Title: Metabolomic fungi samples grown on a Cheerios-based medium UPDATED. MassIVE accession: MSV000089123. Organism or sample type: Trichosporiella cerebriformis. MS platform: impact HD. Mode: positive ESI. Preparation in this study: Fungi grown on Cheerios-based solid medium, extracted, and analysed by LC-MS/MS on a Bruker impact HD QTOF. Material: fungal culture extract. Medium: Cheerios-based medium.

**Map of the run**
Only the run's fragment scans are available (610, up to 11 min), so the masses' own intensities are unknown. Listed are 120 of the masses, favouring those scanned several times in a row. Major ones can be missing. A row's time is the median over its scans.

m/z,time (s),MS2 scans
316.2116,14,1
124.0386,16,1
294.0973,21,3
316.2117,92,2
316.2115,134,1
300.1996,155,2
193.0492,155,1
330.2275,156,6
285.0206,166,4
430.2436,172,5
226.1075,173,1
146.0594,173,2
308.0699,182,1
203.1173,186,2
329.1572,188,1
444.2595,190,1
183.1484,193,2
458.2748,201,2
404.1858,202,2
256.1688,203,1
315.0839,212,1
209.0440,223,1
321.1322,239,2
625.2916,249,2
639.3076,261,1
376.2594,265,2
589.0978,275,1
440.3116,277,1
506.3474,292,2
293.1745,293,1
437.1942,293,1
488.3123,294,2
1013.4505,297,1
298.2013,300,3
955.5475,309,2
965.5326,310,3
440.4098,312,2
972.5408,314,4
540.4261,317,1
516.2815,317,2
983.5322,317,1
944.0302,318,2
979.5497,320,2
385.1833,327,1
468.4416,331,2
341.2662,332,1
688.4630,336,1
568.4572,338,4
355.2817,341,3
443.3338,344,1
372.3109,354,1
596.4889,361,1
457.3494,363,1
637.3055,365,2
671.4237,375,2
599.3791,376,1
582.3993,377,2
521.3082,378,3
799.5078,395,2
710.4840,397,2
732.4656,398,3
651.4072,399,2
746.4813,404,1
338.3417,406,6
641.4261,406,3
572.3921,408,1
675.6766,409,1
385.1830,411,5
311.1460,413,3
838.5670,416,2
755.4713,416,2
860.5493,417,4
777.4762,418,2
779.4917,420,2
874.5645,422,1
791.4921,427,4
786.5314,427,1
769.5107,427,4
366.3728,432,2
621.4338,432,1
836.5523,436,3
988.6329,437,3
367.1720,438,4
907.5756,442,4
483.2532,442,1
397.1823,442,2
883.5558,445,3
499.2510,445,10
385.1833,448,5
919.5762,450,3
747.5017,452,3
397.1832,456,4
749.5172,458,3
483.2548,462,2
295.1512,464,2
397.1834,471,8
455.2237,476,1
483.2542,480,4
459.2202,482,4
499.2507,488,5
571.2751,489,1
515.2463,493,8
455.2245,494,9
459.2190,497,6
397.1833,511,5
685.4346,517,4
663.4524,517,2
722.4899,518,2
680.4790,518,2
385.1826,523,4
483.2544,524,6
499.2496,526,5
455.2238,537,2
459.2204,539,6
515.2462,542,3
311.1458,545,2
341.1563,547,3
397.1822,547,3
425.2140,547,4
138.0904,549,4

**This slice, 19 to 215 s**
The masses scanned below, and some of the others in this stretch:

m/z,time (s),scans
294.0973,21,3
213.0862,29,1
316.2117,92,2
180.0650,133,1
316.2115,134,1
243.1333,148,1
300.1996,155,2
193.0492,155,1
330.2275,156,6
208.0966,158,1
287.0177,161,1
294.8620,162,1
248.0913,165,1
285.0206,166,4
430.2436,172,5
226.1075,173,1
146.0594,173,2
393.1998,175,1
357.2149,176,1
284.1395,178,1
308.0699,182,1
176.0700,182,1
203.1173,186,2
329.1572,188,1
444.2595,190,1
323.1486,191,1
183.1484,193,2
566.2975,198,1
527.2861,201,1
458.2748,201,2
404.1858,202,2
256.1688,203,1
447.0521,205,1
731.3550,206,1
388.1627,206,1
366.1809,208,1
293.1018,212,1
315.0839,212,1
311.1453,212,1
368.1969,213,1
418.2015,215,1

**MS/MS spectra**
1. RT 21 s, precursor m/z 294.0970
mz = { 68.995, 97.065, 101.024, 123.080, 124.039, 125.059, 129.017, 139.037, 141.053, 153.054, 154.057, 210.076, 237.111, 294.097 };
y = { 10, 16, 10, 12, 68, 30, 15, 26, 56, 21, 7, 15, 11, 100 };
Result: Low-mass fragments fit 101.024 C4H5O3+. No formula scored well. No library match.

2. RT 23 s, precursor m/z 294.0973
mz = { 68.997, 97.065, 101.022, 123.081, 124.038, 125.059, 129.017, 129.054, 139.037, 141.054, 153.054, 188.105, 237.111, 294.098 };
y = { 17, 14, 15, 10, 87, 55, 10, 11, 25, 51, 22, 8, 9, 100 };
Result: Low-mass fragments fit 97.065 C6H9O+. No formula scored well. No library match.

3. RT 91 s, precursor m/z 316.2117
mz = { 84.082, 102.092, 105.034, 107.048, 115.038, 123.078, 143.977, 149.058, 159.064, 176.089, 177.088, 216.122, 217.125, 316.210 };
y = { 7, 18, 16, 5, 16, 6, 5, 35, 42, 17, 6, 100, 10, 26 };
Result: Tentatively COC(=O)CCC(=O)OCCN1C(C)(C)CC(O)CC1(C)C or a related isomer (C16H29NO5, [M+H]+).
Candidates for C16H29NO5 [M+H]+, with the chance of each:
- COC(=O)CCC(=O)OCCN1C(C)(C)CC(O)CC1(C)C, p=0.41
- C=C(CC(=O)OC)OOCCN1C(C)(C)CC(O)CC1(C)C, p=0.07
- COC(=O)CCC(=O)OCCN1C(C)(C)CCC(O)C1(C)C, p=0.05
- other, p=0.47
Assigned peaks:
- m/z 102.092 C5H12NO+
- m/z 105.034 C7H5O+
- m/z 107.048 C7H7O+
- m/z 115.038 C5H7O3+
- m/z 149.058 C9H9O2+
- m/z 159.064 C7H11O4+ loss of C9H19NO
- m/z 216.122 C10H18NO4+ loss of C6H12O
- m/z 316.210 C16H30NO5+ precursor

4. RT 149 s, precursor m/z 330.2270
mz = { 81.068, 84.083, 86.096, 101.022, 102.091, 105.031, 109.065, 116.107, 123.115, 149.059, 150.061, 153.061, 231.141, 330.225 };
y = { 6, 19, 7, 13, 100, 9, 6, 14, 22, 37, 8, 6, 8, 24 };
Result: Likely formula C17H31NO5 ([M+H]+, ion C17H32NO5+). Class: Fatty Acyls. This scan alone may not settle the call.
Candidates for C17H31NO5 [M+H]+, with the chance of each:
- CCOC(=O)CCC(=O)OC1CC(C)(C)N(CCO)C(C)(C)C1 (in silico), p=0.16
- CCOC(=O)CCC(=O)OC(C)N1C(C)(C)CC(O)CC1(C)C, p=0.03
- other, p=0.81
Assigned peaks:
- m/z 81.068 C6H9+
- m/z 86.096 C5H12N+
- m/z 101.022 C4H5O3+
- m/z 102.091 C5H12NO+
- m/z 116.107 C6H14NO+
- m/z 149.059 C9H9O2+
- m/z 330.225 C17H32NO5+ precursor

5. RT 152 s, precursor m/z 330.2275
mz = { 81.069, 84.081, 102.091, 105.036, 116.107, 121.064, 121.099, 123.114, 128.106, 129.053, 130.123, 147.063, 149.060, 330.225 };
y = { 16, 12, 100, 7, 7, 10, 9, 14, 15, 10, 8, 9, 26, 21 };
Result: Likely formula C17H31NO5 ([M+H]+, ion C17H32NO5+).
Candidates for C17H31NO5 [M+H]+, with the chance of each:
- CCOC(=O)CCC(=O)OC1CC(C)(C)N(CCO)C(C)(C)C1 (in silico), p=0.19
- other, p=0.81
Assigned peaks:
- m/z 81.069 C6H9+
- m/z 84.081 C5H10N+
- m/z 102.091 C5H12NO+
- m/z 116.107 C6H14NO+
- m/z 121.064 C8H9O+
- m/z 128.106 C7H14NO+
- m/z 129.053 C6H9O3+
- m/z 147.063 C6H11O4+ loss of C11H21NO
- m/z 330.225 C17H32NO5+ precursor

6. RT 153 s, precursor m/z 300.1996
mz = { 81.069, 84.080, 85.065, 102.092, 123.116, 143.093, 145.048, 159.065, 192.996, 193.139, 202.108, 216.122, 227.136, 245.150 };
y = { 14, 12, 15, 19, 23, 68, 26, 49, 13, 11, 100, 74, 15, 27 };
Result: Tentative composition C12H30NO7+. This spectrum alone may not be enough to confirm it.
Assigned peaks:
- m/z 81.069 C6H9+
- m/z 85.065 C5H9O+
- m/z 123.116 C9H15+
- m/z 145.048 C6H9O4+
- m/z 159.065 C7H11O4+
- m/z 216.122 C10H18NO4+

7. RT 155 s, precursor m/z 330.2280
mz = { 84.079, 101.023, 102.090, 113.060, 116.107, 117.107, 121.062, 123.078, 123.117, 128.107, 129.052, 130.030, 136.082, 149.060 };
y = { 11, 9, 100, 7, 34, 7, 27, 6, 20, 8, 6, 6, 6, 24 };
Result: Likely formula C17H31NO5 ([M+H]+, ion C17H32NO5+).
Candidates for C17H31NO5 [M+H]+, with the chance of each:
- CCOC(=O)CCC(=O)OC1CC(C)(C)N(CCO)C(C)(C)C1 (in silico), p=0.19
- other, p=0.81
Assigned peaks:
- m/z 101.023 C4H5O3+
- m/z 102.090 C5H12NO+
- m/z 113.060 C6H9O2+
- m/z 116.107 C6H14NO+
- m/z 123.117 C9H15+
- m/z 128.107 C7H14NO+
- m/z 149.060 C9H9O2+

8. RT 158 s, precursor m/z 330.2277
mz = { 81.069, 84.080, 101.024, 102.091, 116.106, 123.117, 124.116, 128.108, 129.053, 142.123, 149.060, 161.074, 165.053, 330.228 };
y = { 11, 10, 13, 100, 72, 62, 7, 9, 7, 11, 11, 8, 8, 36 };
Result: Likely formula C17H31NO5 ([M+H]+, ion C17H32NO5+).
Candidates for C17H31NO5 [M+H]+, with the chance of each:
- CCOC(=O)CCC(=O)OC1CC(C)(C)N(CCO)C(C)(C)C1 (in silico), p=0.19
- other, p=0.81
Assigned peaks:
- m/z 81.069 C6H9+
- m/z 84.080 C5H10N+
- m/z 102.091 C5H12NO+
- m/z 116.106 C6H14NO+
- m/z 123.117 C9H15+
- m/z 129.053 C6H9O3+
- m/z 142.123 C8H16NO+ loss of C9H16O4
- m/z 165.053 C9H9O3+
- m/z 330.228 C17H32NO5+ precursor

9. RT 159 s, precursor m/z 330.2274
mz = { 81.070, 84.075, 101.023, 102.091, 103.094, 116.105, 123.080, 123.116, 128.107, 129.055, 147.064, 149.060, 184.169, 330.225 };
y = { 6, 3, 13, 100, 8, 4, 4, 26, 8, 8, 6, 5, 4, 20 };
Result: Likely formula C17H31NO5 ([M+H]+, ion C17H32NO5+). Class: Fatty Acyls.
Candidates for C17H31NO5 [M+H]+, with the chance of each:
- CCOC(=O)CCC(=O)OC1CC(C)(C)N(CCO)C(C)(C)C1 (in silico), p=0.20
- CCOC(=O)CCC(=O)OC(C)N1C(C)(C)CC(O)CC1(C)C, p=0.03
- other, p=0.77
Assigned peaks:
- m/z 81.070 C6H9+
- m/z 101.023 C4H5O3+
- m/z 102.091 C5H12NO+
- m/z 123.116 C9H15+
- m/z 128.107 C7H14NO+
- m/z 129.055 C6H9O3+
- m/z 147.064 C6H11O4+ loss of C11H21NO
- m/z 149.060 C9H9O2+
- m/z 184.169 C11H22NO+ loss of C6H10O4
- m/z 330.225 C17H32NO5+ precursor

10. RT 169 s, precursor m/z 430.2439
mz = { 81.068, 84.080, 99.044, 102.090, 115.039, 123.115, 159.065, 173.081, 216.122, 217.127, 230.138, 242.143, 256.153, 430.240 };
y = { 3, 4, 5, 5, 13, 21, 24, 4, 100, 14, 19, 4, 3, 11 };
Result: [M+H]+ of C21H35NO8, probably COC(=O)CCC(=O)OCCN1C(C)(C)CC(OC(=O)CCC(=O)OC)CC1(C)C. Class: Carboxylic acids and derivatives.
Candidates for C21H35NO8 [M+H]+, with the chance of each:
- COC(=O)CCC(=O)OCCN1C(C)(C)CC(OC(=O)CCC(=O)OC)CC1(C)C, p=0.76
- other, p=0.24
Assigned peaks:
- m/z 99.044 C5H7O2+
- m/z 115.039 C5H7O3+ (*C(=O)CCC(=O)OC)
- m/z 123.115 C9H15+
- m/z 159.065 C7H11O4+ (*CCOC(=O)CCC(=O)OC)
- m/z 216.122 C10H18NO4+
- m/z 230.138 C11H20NO4+
- m/z 430.240 C21H36NO8+ precursor

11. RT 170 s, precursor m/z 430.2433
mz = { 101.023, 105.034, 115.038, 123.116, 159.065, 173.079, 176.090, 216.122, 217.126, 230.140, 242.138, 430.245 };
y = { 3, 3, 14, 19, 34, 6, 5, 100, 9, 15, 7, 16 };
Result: [M+H]+ of C21H35NO8, probably COC(=O)CCC(=O)OCCN1C(C)(C)CC(OC(=O)CCC(=O)OC)CC1(C)C. Class: Carboxylic acids and derivatives.
Candidates for C21H35NO8 [M+H]+, with the chance of each:
- COC(=O)CCC(=O)OCCN1C(C)(C)CC(OC(=O)CCC(=O)OC)CC1(C)C, p=0.77
- other, p=0.23
Assigned peaks:
- m/z 115.038 C5H7O3+ (*C(=O)CCC(=O)OC)
- m/z 123.116 C9H15+
- m/z 159.065 C7H11O4+ (*CCOC(=O)CCC(=O)OC)
- m/z 176.090 C7H14NO4+
- m/z 216.122 C10H18NO4+
- m/z 242.138 C12H20NO4+ loss of C9H16O4
- m/z 430.245 C21H36NO8+ precursor

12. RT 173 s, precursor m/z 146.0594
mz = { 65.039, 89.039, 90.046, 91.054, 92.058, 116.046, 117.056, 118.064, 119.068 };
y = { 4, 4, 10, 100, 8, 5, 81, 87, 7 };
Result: Composition C9H8NO+; not identified further.
Assigned peaks:
- m/z 65.039 C5H5+ loss of C4H3NO
- m/z 89.039 C7H5+ loss of C2H3NO
- m/z 91.054 C7H7+ loss of C2HNO
- m/z 117.056 C8H7N+•
- m/z 118.064 C8H8N+ loss of CO

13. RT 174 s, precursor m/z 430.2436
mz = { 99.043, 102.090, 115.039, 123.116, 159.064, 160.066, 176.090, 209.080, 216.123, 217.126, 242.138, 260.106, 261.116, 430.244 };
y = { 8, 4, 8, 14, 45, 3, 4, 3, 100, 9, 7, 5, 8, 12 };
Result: [M+H]+ of C21H35NO8, probably COC(=O)CCC(=O)OCCN1C(C)(C)CC(OC(=O)CCC(=O)OC)CC1(C)C.
Candidates for C21H35NO8 [M+H]+, with the chance of each:
- COC(=O)CCC(=O)OCCN1C(C)(C)CC(OC(=O)CCC(=O)OC)CC1(C)C, p=0.76
- other, p=0.24
Assigned peaks:
- m/z 99.043 C5H7O2+
- m/z 102.090 C5H12NO+
- m/z 115.039 C5H7O3+ (*C(=O)CCC(=O)OC)
- m/z 123.116 C9H15+
- m/z 159.064 C7H11O4+ (*CCOC(=O)CCC(=O)OC)
- m/z 176.090 C7H14NO4+
- m/z 216.123 C10H18NO4+
- m/z 242.138 C12H20NO4+ loss of C9H16O4
- m/z 430.244 C21H36NO8+ precursor

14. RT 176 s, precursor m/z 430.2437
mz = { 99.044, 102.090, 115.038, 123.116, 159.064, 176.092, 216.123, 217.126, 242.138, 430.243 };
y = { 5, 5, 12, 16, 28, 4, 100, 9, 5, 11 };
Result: [M+H]+ of C21H35NO8, probably COC(=O)CCC(=O)OCCN1C(C)(C)CC(OC(=O)CCC(=O)OC)CC1(C)C. Class: Carboxylic acids and derivatives.
Candidates for C21H35NO8 [M+H]+, with the chance of each:
- COC(=O)CCC(=O)OCCN1C(C)(C)CC(OC(=O)CCC(=O)OC)CC1(C)C, p=0.78
- other, p=0.22
Assigned peaks:
- m/z 99.044 C5H7O2+
- m/z 102.090 C5H12NO+
- m/z 115.038 C5H7O3+ (*C(=O)CCC(=O)OC)
- m/z 123.116 C9H15+
- m/z 159.064 C7H11O4+ (*CCOC(=O)CCC(=O)OC)
- m/z 216.123 C10H18NO4+
- m/z 242.138 C12H20NO4+ loss of C9H16O4
- m/z 430.243 C21H36NO8+ precursor

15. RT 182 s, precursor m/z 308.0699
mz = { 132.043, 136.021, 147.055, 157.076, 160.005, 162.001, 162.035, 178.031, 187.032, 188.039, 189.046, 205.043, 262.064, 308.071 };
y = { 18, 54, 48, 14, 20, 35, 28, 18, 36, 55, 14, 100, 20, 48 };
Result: C13H14N3O4S+ fits the precursor's mass; [M+H]+ of C13H13N3O4S. Structure not assigned.
Assigned peaks:
- m/z 132.043 C8H6NO+ loss of C5H8N2O3S
- m/z 136.021 C7H6NS+ loss of C6H8N2O4
- m/z 147.055 C8H7N2O+ loss of C5H7NO3S
- m/z 157.076 C10H9N2+ loss of C3H5NO4S
- m/z 160.005 C5H6NO3S+ loss of C8H8N2O
- m/z 178.031 C9H8NOS+ loss of C4H6N2O3
- m/z 187.032 C10H7N2S+ loss of C3H7NO4
- m/z 188.039 C10H8N2S+•
- m/z 205.043 C10H9N2OS+ loss of C3H5NO3
- m/z 262.064 C12H12N3O2S+ loss of CH2O2
- m/z 308.071 C13H14N3O4S+ precursor

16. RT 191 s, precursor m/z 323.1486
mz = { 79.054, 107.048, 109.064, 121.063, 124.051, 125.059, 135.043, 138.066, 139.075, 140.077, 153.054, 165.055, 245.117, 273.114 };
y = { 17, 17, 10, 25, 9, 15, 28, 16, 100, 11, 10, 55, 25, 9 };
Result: Likely formula C17H22O6 ([M+H]+, ion C17H23O6+).
Candidates for C17H22O6 [M+H]+, with the chance of each:
- COC1(C)C(O)C(=O)C(C)=C(Oc2cc(C)cc(O)c2C)C1O, p=0.47
- Aculeatusquinone C, COC1(C)C(O)C(O)=C(C)C(=O)C1Oc1cc(C)cc(O)c1C, p=0.04
- other, p=0.49
Assigned peaks:
- m/z 79.054 C6H7+
- m/z 107.048 C7H7O+
- m/z 109.064 C7H9O+
- m/z 125.059 C7H9O2+ loss of C10H14O4
- m/z 135.043 C8H7O2+ loss of C9H16O4
- m/z 138.066 C8H10O2+•
- m/z 139.075 C8H11O2+ loss of C9H12O4
- m/z 153.054 C8H9O3+ loss of C9H14O3
- m/z 165.055 C9H9O3+ loss of C8H14O3
- m/z 245.117 C15H17O3+ loss of C2H6O3

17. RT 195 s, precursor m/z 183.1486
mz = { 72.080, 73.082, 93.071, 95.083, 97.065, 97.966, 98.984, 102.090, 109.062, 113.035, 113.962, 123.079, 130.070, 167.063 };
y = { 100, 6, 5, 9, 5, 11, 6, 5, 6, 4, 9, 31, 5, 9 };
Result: Composition C10H19N2O+; not identified further. This scan alone may not settle the call.
Assigned peaks:
- m/z 72.080 C4H10N+ loss of C6H9NO
- m/z 97.065 C6H9O+ loss of C4H10N2
- m/z 102.090 C5H12NO+ loss of C5H7N

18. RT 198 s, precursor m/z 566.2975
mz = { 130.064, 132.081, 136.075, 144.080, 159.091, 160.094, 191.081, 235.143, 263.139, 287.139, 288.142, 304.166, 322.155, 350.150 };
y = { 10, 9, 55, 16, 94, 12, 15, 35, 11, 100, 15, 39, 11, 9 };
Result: Likely formula C30H39N5O6 ([M+H]+, ion C30H40N5O6+).
Candidates for C30H39N5O6 [M+H]+, with the chance of each:
- CC(C)C(N)C(=O)NC(Cc1ccc(O)cc1)C(=O)NC(Cc1c[nH]c2ccccc12)C(=O)NC(C(=O)O)C(C)C (in silico), p=0.19
- other, p=0.81
Assigned peaks:
- m/z 130.064 C9H8N+
- m/z 132.081 C9H10N+
- m/z 136.075 C8H10NO+
- m/z 144.080 C10H10N+
- m/z 159.091 C10H11N2+
- m/z 191.081 C10H11N2O2+
- m/z 235.143 C13H19N2O2+
- m/z 263.139 C14H19N2O3+
- m/z 287.139 C16H19N2O3+

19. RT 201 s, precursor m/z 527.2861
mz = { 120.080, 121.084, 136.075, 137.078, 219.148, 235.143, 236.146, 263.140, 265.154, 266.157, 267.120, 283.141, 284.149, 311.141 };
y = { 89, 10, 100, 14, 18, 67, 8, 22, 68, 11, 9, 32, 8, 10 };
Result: Likely formula C28H38N4O6 ([M+H]+, ion C28H39N4O6+). Class: Polypeptides.
Candidates for C28H38N4O6 [M+H]+, with the chance of each:
- CC(C)C(N)C(=O)NC(Cc1ccc(O)cc1)C(=O)NC(Cc1ccccc1)C(=O)NC(C(=O)O)C(C)C (in silico), p=0.19
- other, p=0.81
Assigned peaks:
- m/z 120.080 C8H10N+
- m/z 136.075 C8H10NO+
- m/z 219.148 C13H19N2O+
- m/z 235.143 C13H19N2O2+
- m/z 265.154 C14H21N2O3+
- m/z 283.141 C17H19N2O2+
- m/z 284.149 C14H22NO5+

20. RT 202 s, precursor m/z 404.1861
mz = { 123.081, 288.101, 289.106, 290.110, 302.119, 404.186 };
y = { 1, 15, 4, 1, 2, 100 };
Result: Candidate ion formulas, none certain: C22H27FNO5+ 0.40. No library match.

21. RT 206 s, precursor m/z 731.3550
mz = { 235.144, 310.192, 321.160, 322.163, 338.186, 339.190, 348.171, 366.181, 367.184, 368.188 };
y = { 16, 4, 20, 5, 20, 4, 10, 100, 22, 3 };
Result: Tentative composition C42H47N6O6+.
Assigned peaks:
- m/z 235.144 C13H19N2O2+
- m/z 321.160 C20H21N2O2+

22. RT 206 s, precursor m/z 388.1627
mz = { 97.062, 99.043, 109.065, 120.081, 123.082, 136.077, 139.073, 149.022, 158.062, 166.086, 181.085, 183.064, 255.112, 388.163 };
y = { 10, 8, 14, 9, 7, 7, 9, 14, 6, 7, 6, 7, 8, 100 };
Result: [M+Na]+ of C21H23N3O3; probably Brevianamide A, CC1(C)C2CC34CCCN3C(=O)C2(CC12Nc1ccccc1C2=O)N=C4O or a near isomer. Another ion of the same compound would help confirm this.
Assigned peaks:
- m/z 97.062 C4H10NaO+
- m/z 99.043 C5H7O2+
- m/z 109.065 C7H9O+
- m/z 139.073 C6H9N3O+•
- m/z 166.086 C9H12NO2+
- m/z 388.163 C21H23N3NaO3+ precursor

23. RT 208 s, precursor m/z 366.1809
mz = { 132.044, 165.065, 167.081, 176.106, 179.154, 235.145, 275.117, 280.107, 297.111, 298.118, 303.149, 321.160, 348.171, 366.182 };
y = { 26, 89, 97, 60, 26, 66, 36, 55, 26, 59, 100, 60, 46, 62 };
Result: Comes out with scan 22, and together they fit one molecule, C21H23N3O3, as [M+Na]+ there and [M+H]+ here. C21H23N3O3, [M+H]+: Brevianamide A or an isomer (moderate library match). CC1(C)C2CC34CCCN3C(=O)C2(CC12Nc1ccccc1C2=O)NC4=O. Compound class: Organoheterocyclic compounds / Azaspirodecane derivatives.
Assigned peaks:
- m/z 132.044 C8H6NO+
- m/z 165.065 C8H9N2O2+
- m/z 167.081 C8H11N2O2+ loss of C13H13NO
- m/z 176.106 C11H14NO+ loss of C10H10N2O2
- m/z 179.154 C11H19N2+ loss of C10H5NO3
- m/z 280.107 C16H14N3O2+ loss of C5H10O
- m/z 297.111 C16H15N3O3+•
- m/z 298.118 C16H16N3O3+ loss of C5H8
- m/z 303.149 C20H19N2O+ loss of CH5NO2
- m/z 321.160 C20H21N2O2+ loss of CH3NO
- m/z 366.182 C21H24N3O3+ precursor

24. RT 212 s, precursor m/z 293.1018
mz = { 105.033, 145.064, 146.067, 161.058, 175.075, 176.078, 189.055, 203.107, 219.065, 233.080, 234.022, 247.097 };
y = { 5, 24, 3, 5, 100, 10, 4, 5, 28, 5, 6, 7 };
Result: Likely formula C15H16O6 ([M+H]+, ion C15H17O6+).
Candidates for C15H16O6 [M+H]+, with the chance of each:
- COc1c(C)c2c(c(O)c1CC=C(C)C(=O)O)C(=O)OC2, p=0.16
- COc1c(C)c2c(c3c1CC(C(C)C(=O)O)O3)C(=O)OC2 (in silico), p=0.12
- other, p=0.72
Assigned peaks:
- m/z 105.033 C7H5O+ loss of C8H12O5
- m/z 145.064 C10H9O+ loss of C5H8O5
- m/z 161.058 C10H9O2+ loss of C5H8O4
- m/z 175.075 C11H11O2+ loss of C4H6O4
- m/z 219.065 C12H11O4+ loss of C3H6O2
- m/z 233.080 C13H13O4+ loss of C2H4O2
- m/z 247.097 C14H15O4+ loss of CH2O2

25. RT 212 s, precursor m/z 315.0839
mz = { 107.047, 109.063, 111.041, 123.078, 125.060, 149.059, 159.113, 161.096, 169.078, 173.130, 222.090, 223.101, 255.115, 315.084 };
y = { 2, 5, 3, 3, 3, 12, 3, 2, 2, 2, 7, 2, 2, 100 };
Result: Appears at about the same time as scan 24, and the two masses fit one molecule, C15H16O6, as [M+H]+ there and [M+Na]+ here. So this ion is probably C15H16NaO6+.

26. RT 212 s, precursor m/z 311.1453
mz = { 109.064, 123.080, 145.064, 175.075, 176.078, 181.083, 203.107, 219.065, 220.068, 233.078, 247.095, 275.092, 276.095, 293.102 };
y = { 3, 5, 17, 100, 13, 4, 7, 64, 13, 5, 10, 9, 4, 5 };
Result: Tentative composition C14H24NaO6+. This spectrum alone may not be enough to confirm it.
Assigned peaks:
- m/z 145.064 C10H9O+
- m/z 175.075 C11H11O2+
- m/z 203.107 C13H15O2+

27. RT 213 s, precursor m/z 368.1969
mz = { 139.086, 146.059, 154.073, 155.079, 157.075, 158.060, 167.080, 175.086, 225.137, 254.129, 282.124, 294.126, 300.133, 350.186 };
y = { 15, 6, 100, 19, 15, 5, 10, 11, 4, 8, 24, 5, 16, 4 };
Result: Composition C21H26N3O3+; not identified further.
Assigned peaks:
- m/z 139.086 C7H11N2O+
- m/z 146.059 C9H8NO+
- m/z 154.073 C7H10N2O2+•
- m/z 157.075 C10H9N2+
- m/z 158.060 C10H8NO+
- m/z 167.080 C8H11N2O2+
- m/z 175.086 C10H11N2O+ loss of C11H15NO2
- m/z 225.137 C15H17N2+ loss of C6H9NO3
- m/z 300.133 C16H18N3O3+ loss of C5H8
- m/z 350.186 C21H24N3O2+ loss of H2O

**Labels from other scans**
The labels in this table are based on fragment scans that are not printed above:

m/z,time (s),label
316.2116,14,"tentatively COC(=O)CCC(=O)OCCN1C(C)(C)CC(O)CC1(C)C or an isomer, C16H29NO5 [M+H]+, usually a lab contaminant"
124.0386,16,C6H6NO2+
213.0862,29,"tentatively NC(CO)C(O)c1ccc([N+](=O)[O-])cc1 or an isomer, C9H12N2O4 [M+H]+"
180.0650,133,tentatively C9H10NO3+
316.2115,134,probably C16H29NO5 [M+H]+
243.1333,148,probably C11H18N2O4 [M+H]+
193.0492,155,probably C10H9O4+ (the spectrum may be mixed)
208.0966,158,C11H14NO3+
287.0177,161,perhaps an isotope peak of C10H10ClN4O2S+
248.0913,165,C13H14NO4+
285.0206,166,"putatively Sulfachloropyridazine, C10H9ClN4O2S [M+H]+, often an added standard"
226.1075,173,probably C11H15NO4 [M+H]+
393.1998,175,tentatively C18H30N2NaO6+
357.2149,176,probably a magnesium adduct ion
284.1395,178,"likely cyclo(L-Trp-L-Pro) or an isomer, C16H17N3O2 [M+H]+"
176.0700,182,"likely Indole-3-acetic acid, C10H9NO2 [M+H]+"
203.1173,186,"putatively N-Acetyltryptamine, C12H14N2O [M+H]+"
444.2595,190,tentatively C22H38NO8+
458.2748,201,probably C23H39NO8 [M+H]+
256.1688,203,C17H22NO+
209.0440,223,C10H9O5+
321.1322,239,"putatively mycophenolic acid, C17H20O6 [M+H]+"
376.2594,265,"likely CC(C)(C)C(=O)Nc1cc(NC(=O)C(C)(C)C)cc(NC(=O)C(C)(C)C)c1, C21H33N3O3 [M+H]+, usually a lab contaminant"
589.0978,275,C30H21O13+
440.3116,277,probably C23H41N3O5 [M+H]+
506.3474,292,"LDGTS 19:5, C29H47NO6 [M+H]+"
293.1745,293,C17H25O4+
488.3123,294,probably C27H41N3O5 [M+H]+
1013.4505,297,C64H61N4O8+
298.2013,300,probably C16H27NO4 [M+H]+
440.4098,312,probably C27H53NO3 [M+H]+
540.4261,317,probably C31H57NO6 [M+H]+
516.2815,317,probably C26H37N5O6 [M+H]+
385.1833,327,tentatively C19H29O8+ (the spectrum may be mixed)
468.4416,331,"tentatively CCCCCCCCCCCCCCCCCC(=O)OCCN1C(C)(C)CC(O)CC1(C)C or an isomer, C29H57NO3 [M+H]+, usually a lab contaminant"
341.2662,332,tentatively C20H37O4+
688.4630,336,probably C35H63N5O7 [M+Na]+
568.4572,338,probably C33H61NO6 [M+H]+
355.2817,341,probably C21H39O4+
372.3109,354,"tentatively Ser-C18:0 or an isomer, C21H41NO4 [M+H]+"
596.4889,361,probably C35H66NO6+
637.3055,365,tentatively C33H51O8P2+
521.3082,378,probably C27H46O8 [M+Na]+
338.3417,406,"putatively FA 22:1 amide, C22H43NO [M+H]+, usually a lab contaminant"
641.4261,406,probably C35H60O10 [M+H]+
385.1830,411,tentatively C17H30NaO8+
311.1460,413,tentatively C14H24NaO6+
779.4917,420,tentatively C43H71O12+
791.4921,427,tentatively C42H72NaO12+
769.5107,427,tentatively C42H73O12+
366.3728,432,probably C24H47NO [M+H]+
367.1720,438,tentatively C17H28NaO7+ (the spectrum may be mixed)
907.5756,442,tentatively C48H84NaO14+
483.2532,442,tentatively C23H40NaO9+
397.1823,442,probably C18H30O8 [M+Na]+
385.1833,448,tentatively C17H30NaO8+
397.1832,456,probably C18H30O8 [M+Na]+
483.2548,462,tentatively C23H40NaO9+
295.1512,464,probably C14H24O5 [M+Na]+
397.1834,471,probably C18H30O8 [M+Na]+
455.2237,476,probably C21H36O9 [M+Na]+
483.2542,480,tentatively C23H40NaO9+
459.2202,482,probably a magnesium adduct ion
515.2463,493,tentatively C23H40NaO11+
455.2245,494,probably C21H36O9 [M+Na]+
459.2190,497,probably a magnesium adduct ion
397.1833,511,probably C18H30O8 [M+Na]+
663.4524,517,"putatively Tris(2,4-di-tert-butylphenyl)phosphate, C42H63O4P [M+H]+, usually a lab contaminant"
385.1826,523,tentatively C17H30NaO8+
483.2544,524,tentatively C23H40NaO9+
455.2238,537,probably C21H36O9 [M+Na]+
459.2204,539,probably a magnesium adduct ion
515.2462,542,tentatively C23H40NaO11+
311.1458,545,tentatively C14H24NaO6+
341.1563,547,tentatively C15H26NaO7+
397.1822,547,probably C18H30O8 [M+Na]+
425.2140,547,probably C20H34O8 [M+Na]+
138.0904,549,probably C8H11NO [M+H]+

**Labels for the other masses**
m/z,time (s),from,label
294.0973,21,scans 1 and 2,unassigned
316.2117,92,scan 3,"tentatively COC(=O)CCC(=O)OCCN1C(C)(C)CC(O)CC1(C)C or an isomer, C16H29NO5 [M+H]+, usually a lab contaminant"
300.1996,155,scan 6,tentatively C12H30NO7+
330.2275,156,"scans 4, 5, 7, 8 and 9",probably C17H31NO5 [M+H]+
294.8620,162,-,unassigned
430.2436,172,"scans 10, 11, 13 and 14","likely COC(=O)CCC(=O)OCCN1C(C)(C)CC(OC(=O)CCC(=O)OC)CC1(C)C, C21H35NO8 [M+H]+, usually a lab contaminant"
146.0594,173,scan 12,C9H8NO+
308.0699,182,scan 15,probably C13H13N3O4S [M+H]+
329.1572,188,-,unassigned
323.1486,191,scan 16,probably C17H22O6 [M+H]+
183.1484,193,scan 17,probably C10H19N2O+
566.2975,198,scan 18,probably C30H39N5O6 [M+H]+
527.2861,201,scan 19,probably C28H38N4O6 [M+H]+
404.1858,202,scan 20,unassigned
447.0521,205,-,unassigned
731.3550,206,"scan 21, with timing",probably [2M+H]+ of the molecule that gives 388.1627 (likely Brevianamide A or an isomer)
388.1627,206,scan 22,"likely Brevianamide A or an isomer, C21H23N3O3 [M+Na]+"
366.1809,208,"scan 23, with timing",probably [M+H]+ of the molecule that gives 388.1627 (likely Brevianamide A or an isomer)
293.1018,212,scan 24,probably C15H16O6 [M+H]+
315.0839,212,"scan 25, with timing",probably [M+Na]+ of the molecule that gives 293.1018 (C15H16O6)
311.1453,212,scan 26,tentatively C14H24NaO6+
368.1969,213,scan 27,C21H26N3O3+
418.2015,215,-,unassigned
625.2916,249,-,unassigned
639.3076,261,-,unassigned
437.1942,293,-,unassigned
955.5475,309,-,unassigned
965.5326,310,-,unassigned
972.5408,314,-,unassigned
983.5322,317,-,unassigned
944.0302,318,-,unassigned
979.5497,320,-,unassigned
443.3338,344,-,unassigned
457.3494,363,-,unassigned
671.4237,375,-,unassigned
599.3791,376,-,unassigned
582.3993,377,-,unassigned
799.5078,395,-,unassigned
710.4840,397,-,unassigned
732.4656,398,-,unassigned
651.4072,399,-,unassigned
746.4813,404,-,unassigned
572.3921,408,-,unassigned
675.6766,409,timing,"probably [2M+H]+ of the molecule that gives 338.3417 (putatively FA 22:1 amide), usually a lab contaminant"
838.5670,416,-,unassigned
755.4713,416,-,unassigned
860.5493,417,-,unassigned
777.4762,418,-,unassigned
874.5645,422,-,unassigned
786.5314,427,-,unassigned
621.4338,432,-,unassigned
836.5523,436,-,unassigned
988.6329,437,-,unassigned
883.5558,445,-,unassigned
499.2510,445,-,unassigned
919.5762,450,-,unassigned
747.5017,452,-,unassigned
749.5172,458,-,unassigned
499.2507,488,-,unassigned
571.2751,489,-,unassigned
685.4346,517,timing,"probably [M+Na]+ of the molecule that gives 663.4524 (putatively Tris(2,4-di-tert-butylphenyl)phosphate), usually a lab contaminant"
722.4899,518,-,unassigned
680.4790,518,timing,"probably [M+NH4]+ of the molecule that gives 663.4524 (putatively Tris(2,4-di-tert-butylphenyl)phosphate), usually a lab contaminant"
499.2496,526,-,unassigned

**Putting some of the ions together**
- At 206 s, 3 masses probably come from one molecule, likely Brevianamide A or an isomer (C21H23N3O3): 388.1627 [M+Na]+, 366.1809 [M+H]+ and 731.3550 [2M+H]+.
- At 212 s, 2 masses probably come from one molecule, C15H16O6: 293.1018 [M+H]+ and 315.0839 [M+Na]+.
- At 406 s, 2 masses probably come from one molecule, putatively FA 22:1 amide (C22H43NO), usually a lab contaminant: 338.3417 [M+H]+ and 675.6766 [2M+H]+.
- At 517 s, 3 masses probably come from one molecule, putatively Tris(2,4-di-tert-butylphenyl)phosphate (C42H63O4P), usually a lab contaminant: 663.4524 [M+H]+, 685.4346 [M+Na]+ and 680.4790 [M+NH4]+.